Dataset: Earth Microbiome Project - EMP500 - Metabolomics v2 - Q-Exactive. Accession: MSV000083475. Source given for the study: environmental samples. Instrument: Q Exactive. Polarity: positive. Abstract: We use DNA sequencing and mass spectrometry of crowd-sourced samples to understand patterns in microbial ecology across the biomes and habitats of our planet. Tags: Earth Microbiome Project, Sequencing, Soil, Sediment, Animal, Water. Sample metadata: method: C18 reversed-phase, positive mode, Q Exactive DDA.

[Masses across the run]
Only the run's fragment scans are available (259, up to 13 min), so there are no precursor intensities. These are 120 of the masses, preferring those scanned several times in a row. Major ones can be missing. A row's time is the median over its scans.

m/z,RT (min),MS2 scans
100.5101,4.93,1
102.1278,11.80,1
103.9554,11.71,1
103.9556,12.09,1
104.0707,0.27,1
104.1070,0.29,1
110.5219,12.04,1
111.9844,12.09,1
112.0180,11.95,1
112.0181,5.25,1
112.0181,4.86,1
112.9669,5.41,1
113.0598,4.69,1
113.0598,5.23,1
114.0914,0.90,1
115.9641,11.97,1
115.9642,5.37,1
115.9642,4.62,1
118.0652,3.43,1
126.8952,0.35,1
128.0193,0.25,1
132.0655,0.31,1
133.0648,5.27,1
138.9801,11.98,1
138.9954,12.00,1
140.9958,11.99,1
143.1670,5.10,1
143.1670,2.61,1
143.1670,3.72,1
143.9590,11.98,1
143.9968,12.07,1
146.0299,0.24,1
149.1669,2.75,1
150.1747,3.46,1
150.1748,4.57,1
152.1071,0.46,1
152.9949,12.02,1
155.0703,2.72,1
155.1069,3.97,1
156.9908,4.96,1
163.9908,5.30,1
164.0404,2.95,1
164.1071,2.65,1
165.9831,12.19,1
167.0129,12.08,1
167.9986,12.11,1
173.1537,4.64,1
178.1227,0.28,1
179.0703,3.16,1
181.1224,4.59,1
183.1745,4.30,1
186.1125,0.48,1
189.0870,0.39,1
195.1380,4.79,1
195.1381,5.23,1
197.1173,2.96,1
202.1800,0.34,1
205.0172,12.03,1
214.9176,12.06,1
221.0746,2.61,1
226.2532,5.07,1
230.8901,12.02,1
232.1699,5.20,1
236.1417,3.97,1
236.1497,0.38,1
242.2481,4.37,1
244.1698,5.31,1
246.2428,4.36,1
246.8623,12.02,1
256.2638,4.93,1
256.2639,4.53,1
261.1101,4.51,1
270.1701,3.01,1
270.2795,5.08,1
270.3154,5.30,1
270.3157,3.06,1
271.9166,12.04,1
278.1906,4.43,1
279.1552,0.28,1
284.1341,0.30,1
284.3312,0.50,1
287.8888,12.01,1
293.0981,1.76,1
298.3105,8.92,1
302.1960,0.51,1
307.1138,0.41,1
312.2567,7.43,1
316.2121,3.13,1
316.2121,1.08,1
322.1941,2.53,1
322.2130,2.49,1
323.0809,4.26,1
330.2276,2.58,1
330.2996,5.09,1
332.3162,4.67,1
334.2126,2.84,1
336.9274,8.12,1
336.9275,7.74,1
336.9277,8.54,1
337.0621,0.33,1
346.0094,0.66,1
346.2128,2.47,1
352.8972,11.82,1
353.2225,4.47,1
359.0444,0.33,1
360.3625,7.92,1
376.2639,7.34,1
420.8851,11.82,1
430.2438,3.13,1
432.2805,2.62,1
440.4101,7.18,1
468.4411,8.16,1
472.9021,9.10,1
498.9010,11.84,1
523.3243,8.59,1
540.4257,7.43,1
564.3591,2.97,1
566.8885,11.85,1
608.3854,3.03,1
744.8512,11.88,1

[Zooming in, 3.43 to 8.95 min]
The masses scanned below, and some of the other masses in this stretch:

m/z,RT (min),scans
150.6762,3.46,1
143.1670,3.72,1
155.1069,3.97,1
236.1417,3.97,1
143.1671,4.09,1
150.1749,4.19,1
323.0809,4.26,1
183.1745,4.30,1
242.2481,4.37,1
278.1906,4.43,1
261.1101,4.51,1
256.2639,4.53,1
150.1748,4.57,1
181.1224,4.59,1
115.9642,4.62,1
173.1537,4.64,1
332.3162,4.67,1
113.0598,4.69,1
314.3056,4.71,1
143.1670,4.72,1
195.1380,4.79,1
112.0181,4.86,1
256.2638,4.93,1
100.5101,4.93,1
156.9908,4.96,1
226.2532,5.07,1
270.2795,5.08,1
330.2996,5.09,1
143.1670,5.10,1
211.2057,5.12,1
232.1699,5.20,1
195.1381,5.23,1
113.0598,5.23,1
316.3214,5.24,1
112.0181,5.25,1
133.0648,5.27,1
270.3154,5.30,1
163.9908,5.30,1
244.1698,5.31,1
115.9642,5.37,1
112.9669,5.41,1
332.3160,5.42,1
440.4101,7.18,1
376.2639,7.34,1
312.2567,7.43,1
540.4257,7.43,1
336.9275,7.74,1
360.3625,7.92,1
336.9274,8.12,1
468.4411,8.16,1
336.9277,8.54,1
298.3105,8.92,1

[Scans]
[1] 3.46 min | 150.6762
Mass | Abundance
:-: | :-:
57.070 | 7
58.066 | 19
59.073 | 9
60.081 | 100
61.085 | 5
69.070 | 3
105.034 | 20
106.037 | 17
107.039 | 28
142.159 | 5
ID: Unknown.

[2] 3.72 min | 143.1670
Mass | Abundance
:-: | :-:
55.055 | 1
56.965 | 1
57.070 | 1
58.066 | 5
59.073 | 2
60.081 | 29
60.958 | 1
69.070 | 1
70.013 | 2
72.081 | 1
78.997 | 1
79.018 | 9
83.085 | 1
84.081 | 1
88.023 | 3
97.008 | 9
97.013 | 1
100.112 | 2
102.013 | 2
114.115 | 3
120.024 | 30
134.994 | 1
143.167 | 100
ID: Small ions: 100.112 C6H14N+.

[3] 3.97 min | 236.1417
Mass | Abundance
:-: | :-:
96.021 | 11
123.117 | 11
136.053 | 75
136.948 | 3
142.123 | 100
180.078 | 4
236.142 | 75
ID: Small ions: 142.123 C8H16NO+.

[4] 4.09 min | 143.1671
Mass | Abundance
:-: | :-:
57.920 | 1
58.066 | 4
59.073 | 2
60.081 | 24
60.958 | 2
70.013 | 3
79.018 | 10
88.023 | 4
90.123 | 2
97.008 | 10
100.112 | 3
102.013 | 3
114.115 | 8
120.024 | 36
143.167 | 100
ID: Small ions: 100.112 C6H14N+.

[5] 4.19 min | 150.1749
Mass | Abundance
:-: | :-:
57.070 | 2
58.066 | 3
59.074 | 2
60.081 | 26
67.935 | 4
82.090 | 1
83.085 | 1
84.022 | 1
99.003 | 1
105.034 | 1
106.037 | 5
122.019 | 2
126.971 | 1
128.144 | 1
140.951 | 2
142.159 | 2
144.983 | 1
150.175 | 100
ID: No confident match or formula.

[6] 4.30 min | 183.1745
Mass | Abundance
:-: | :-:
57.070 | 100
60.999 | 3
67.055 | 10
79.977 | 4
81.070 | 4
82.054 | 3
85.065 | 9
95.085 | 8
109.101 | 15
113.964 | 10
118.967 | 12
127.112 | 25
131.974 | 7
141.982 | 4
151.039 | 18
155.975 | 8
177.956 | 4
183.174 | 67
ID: The ion is C12H23O+. Confidence 1.00.
Peak formulas, by exact mass: 57.070 = C4H9+ (loss of C8H14O) | 67.055 = C5H7+ (loss of C7H16O) | 81.070 = C6H9+ (loss of C6H14O) | 85.065 = C5H9O+ (loss of C7H14) | 95.085 = C7H11+ (loss of C5H12O) | 109.101 = C8H13+ (loss of C4H10O) | 127.112 = C8H15O+ (loss of C4H8) | 183.174 = C12H23O+ (precursor)
Chance of each structure for C12H24O2 [M+H-H2O]+: CCCCCCCC(=O)CCC(C)O (in silico), p=0.07 | CCCCCCCC(=O)CC(C)(C)O (in silico), p=0.04 | not listed, p=0.89

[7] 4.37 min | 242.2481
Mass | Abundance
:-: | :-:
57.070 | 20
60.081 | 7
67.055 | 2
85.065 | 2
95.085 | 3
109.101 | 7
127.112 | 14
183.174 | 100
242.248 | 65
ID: Ion C15H32NO+, likely [M]+ of C15H32NO; structure open. Confidence 0.90.
Peak formulas, by exact mass: 57.070 = C4H9+ (loss of C11H23NO) | 60.081 = C3H10N+ (loss of C12H22O) | 109.101 = C8H13+ | 127.112 = C8H15O+ (loss of C7H17N) | 183.174 = C12H23O+ (loss of C3H9N) | 242.248 = C15H32NO+ (precursor)
Chance of each structure for C15H32NO [M]+: CCCCCCCC(=O)CCCC[N+](C)(C)C (in silico), p=0.20 | not listed, p=0.80

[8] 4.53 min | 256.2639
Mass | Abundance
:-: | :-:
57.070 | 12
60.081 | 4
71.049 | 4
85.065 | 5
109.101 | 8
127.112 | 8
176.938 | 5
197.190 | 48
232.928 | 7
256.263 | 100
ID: Ion C16H34NO+, likely [M]+ of C16H34NO; structure open. Confidence 0.87.
Peak formulas, by exact mass: 57.070 = C4H9+ (loss of C12H25NO) | 60.081 = C3H10N+ (loss of C13H24O) | 71.049 = C4H7O+ (loss of C12H27N) | 85.065 = C5H9O+ (loss of C11H25N) | 109.101 = C8H13+ | 127.112 = C8H15O+ (loss of C8H19N) | 197.190 = C13H25O+ (loss of C3H9N) | 256.263 = C16H34NO+ (precursor)
Chance of each structure for C16H34NO [M]+: CCCCCCCC(=O)CCCCC[N+](C)(C)C (in silico), p=0.16 | not listed, p=0.84

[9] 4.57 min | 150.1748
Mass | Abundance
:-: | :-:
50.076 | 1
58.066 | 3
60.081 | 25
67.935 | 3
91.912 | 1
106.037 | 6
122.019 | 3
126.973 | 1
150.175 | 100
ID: Unassigned.

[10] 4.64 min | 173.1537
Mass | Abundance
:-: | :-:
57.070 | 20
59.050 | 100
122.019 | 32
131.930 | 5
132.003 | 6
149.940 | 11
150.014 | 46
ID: Ion C10H21O2+, likely [M+H]+ of C10H20O2; structure open. Confidence 0.96.
Peak formulas, by exact mass: 57.070 = C4H9+ (loss of C6H12O2) | 59.050 = C3H7O+ (loss of C7H14O)
Chance of each structure for C10H20O2 [M+H]+: Heptanal propyleneglycol acetal, CCCCCCC1OCC(C)O1, p=0.44 | not listed, p=0.56

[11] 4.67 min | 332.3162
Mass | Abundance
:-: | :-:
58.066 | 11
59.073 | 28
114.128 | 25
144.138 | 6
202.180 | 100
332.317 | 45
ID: The ion is C19H42NO3+. Confidence 0.95.
Peak formulas, by exact mass: 58.066 = C3H8N+ | 114.128 = C7H16N+ | 144.138 = C8H18NO+ (loss of C11H24O2) | 202.180 = C11H24NO2+ (loss of C8H18O) | 332.317 = C19H42NO3+ (precursor)

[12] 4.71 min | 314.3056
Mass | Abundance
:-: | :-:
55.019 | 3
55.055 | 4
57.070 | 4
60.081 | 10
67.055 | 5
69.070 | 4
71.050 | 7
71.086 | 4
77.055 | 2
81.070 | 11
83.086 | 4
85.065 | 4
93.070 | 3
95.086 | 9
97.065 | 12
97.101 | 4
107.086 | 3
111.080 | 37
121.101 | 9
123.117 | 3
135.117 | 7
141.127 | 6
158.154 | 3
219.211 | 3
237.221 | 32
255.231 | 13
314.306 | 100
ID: The ion is C19H40NO2+. Confidence 0.92.
Peak formulas, by exact mass: 55.019 = C3H3O+ | 55.055 = C4H7+ | 57.070 = C4H9+ | 60.081 = C3H10N+ | 67.055 = C5H7+ | 69.070 = C5H9+ | 71.050 = C4H7O+ | 71.086 = C5H11+ | 81.070 = C6H9+ | 83.086 = C6H11+ | 85.065 = C5H9O+ | 93.070 = C7H9+ | 95.086 = C7H11+ | 97.065 = C6H9O+ | 97.101 = C7H13+ | 107.086 = C8H11+ | 111.080 = C7H11O+ | 121.101 = C9H13+ | 123.117 = C9H15+ | 135.117 = C10H15+ | 141.127 = C9H17O+ (loss of C10H23NO) | 158.154 = C9H20NO+ (loss of C10H20O) | 219.211 = C16H27+ | 237.221 = C16H29O+ | 255.231 = C16H31O2+ (loss of C3H9N) | 314.306 = C19H40NO2+ (precursor)

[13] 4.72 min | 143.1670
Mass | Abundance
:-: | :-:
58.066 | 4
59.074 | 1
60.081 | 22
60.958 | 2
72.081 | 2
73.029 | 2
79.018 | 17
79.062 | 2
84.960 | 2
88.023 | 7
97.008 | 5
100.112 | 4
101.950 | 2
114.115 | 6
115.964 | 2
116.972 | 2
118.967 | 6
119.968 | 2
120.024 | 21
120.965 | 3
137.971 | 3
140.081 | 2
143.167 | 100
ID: Small ions: 100.112 C6H14N+, 72.081 C4H10N+.

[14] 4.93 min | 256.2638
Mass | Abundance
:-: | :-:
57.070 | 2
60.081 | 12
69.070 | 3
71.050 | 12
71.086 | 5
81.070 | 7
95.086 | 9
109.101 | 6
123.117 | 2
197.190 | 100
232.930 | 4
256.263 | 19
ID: Ion C16H34NO+, likely [M]+ of C16H34NO; structure open. Confidence 0.92.
Peak formulas, by exact mass: 60.081 = C3H10N+ (loss of C13H24O) | 71.050 = C4H7O+ (loss of C12H27N) | 71.086 = C5H11+ (loss of C11H23NO) | 81.070 = C6H9+ | 95.086 = C7H11+ | 109.101 = C8H13+ | 197.190 = C13H25O+ (loss of C3H9N) | 256.263 = C16H34NO+ (precursor)
Chance of each structure for C16H34NO [M]+: CCCCCCCCCC(=O)CCC[N+](C)(C)C (in silico), p=0.19 | not listed, p=0.81

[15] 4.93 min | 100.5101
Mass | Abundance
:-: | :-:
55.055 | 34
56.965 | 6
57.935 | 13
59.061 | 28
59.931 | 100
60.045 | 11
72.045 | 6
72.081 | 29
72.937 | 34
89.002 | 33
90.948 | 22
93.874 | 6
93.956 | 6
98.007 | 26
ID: No confident match or formula.

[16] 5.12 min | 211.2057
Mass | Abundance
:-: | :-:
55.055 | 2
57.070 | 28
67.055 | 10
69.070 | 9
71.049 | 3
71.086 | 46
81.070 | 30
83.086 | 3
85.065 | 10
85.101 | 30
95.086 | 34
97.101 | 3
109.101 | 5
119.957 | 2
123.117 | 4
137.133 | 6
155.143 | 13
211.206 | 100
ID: The ion is C14H27O+. Confidence 1.00. Likely class: Fatty Acyls.
Peak formulas, by exact mass: 55.055 = C4H7+ (loss of C10H20O) | 57.070 = C4H9+ (loss of C10H18O) | 67.055 = C5H7+ (loss of C9H20O) | 69.070 = C5H9+ (loss of C9H18O) | 71.049 = C4H7O+ (loss of C10H20) | 71.086 = C5H11+ (loss of C9H16O) | 81.070 = C6H9+ (loss of C8H18O) | 83.086 = C6H11+ (loss of C8H16O) | 85.065 = C5H9O+ (loss of C9H18) | 85.101 = C6H13+ (loss of C8H14O) | 95.086 = C7H11+ (loss of C7H16O) | 97.101 = C7H13+ (loss of C7H14O) | 109.101 = C8H13+ (loss of C6H14O) | 123.117 = C9H15+ (loss of C5H12O) | 137.133 = C10H17+ (loss of C4H10O) | 155.143 = C10H19O+ (loss of C4H8) | 211.206 = C14H27O+ (precursor)

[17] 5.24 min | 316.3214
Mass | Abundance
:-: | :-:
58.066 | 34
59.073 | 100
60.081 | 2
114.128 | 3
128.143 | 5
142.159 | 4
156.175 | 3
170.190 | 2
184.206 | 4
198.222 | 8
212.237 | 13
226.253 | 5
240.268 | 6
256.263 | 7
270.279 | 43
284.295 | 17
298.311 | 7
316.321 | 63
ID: The ion is C19H42NO2+. Confidence 0.99.
Peak formulas, by exact mass: 58.066 = C3H8N+ | 128.143 = C8H18N+ (loss of C11H24O2) | 142.159 = C9H20N+ (loss of C10H22O2) | 198.222 = C13H28N+ (loss of C6H14O2) | 212.237 = C14H30N+ (loss of C5H12O2) | 226.253 = C15H32N+ (loss of C4H10O2) | 240.268 = C16H34N+ (loss of C3H8O2) | 256.263 = C16H34NO+ (loss of C3H8O) | 270.279 = C17H36NO+ (loss of C2H6O) | 284.295 = C18H38NO+ (loss of CH4O) | 298.311 = C19H40NO+ (loss of H2O) | 316.321 = C19H42NO2+ (precursor)

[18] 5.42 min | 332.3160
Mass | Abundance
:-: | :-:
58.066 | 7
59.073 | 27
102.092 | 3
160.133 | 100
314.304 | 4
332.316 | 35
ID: Best ion formula, uncertain: C19H42NO3+. Confidence 0.81.
Peak formulas, by exact mass: 58.066 = C3H8N+ | 160.133 = C8H18NO2+ (loss of C11H24O) | 332.316 = C19H42NO3+ (precursor)

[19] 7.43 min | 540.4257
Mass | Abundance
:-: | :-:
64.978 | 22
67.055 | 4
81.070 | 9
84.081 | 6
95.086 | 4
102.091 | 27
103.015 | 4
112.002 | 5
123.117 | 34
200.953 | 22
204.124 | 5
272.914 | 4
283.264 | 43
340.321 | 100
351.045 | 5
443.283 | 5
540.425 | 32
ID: Ion C31H58NO6+, likely [M+H]+ of C31H57NO6; structure open. Confidence 0.93. Likely class: Fatty Acyls.
Peak formulas, by exact mass: 67.055 = C5H7+ | 81.070 = C6H9+ | 84.081 = C5H10N+ | 95.086 = C7H11+ | 102.091 = C5H12NO+ | 123.117 = C9H15+ | 204.124 = C9H18NO4+ | 283.264 = C18H35O2+ | 340.321 = C21H42NO2+ | 540.425 = C31H58NO6+ (precursor)
Chance of each structure for C31H57NO6 [M+H]+: CCCCCCCCCCCCCCCC(=O)OCCN1C(C)(C)CC(OC(=O)CCC(=O)O)CC1(C)C (in silico), p=0.23 | not listed, p=0.77

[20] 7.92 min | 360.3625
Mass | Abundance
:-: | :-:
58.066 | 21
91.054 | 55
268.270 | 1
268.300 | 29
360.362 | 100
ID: The ion is C25H46N+. Confidence 1.00. Likely class: Benzene and substituted derivatives.
Peak formulas, by exact mass: 58.066 = C3H8N+ | 91.054 = C7H7+ | 268.300 = C18H38N+ (loss of C7H8) | 360.362 = C25H46N+ (precursor)

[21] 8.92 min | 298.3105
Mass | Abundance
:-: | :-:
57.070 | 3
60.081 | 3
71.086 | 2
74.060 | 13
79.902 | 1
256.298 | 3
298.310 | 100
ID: Ion C19H40NO+, likely [M+H]+ of C19H39NO; structure open. Confidence 0.98. Likely class: Carboxylic acids and derivatives.
Peak formulas, by exact mass: 57.070 = C4H9+ | 60.081 = C3H10N+ | 71.086 = C5H11+ | 74.060 = C3H8NO+ | 298.310 = C19H40NO+ (precursor)

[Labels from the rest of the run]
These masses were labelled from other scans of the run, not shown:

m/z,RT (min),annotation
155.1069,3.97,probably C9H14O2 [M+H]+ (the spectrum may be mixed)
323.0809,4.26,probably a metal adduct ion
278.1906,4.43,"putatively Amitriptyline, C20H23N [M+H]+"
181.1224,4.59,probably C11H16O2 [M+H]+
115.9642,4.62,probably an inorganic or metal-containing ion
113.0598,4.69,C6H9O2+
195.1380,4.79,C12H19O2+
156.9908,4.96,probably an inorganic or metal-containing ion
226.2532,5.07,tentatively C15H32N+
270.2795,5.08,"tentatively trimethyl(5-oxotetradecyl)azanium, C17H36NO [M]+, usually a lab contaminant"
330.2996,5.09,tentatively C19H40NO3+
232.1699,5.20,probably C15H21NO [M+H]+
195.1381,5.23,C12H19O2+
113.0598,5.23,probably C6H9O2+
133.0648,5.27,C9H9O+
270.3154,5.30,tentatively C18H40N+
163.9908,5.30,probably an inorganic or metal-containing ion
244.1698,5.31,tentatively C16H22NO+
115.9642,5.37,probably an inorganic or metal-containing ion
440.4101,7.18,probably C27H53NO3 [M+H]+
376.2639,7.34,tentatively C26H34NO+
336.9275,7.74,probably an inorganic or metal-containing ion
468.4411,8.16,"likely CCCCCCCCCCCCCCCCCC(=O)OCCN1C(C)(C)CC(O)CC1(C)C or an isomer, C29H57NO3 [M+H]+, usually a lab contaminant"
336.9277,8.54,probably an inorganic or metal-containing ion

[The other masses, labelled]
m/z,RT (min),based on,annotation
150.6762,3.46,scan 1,no label
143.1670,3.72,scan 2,no label
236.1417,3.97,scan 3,no label
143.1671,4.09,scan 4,no label
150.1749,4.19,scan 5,no label
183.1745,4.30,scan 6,C12H23O+
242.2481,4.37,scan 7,probably C15H32NO [M]+
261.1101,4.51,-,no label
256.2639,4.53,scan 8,probably C16H34NO [M]+
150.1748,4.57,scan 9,no label
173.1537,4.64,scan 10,probably C10H20O2 [M+H]+
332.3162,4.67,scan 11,C19H42NO3+
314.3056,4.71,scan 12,C19H40NO2+
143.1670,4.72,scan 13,no label
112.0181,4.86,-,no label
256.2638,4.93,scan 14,probably C16H34NO [M]+
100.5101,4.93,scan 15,no label
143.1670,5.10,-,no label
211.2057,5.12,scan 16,C14H27O+
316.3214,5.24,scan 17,C19H42NO2+
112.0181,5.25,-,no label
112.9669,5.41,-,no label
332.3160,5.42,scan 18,tentatively C19H42NO3+
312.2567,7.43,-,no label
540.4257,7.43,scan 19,probably C31H57NO6 [M+H]+
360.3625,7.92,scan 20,C25H46N+
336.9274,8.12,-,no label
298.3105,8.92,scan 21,probably C19H39NO [M+H]+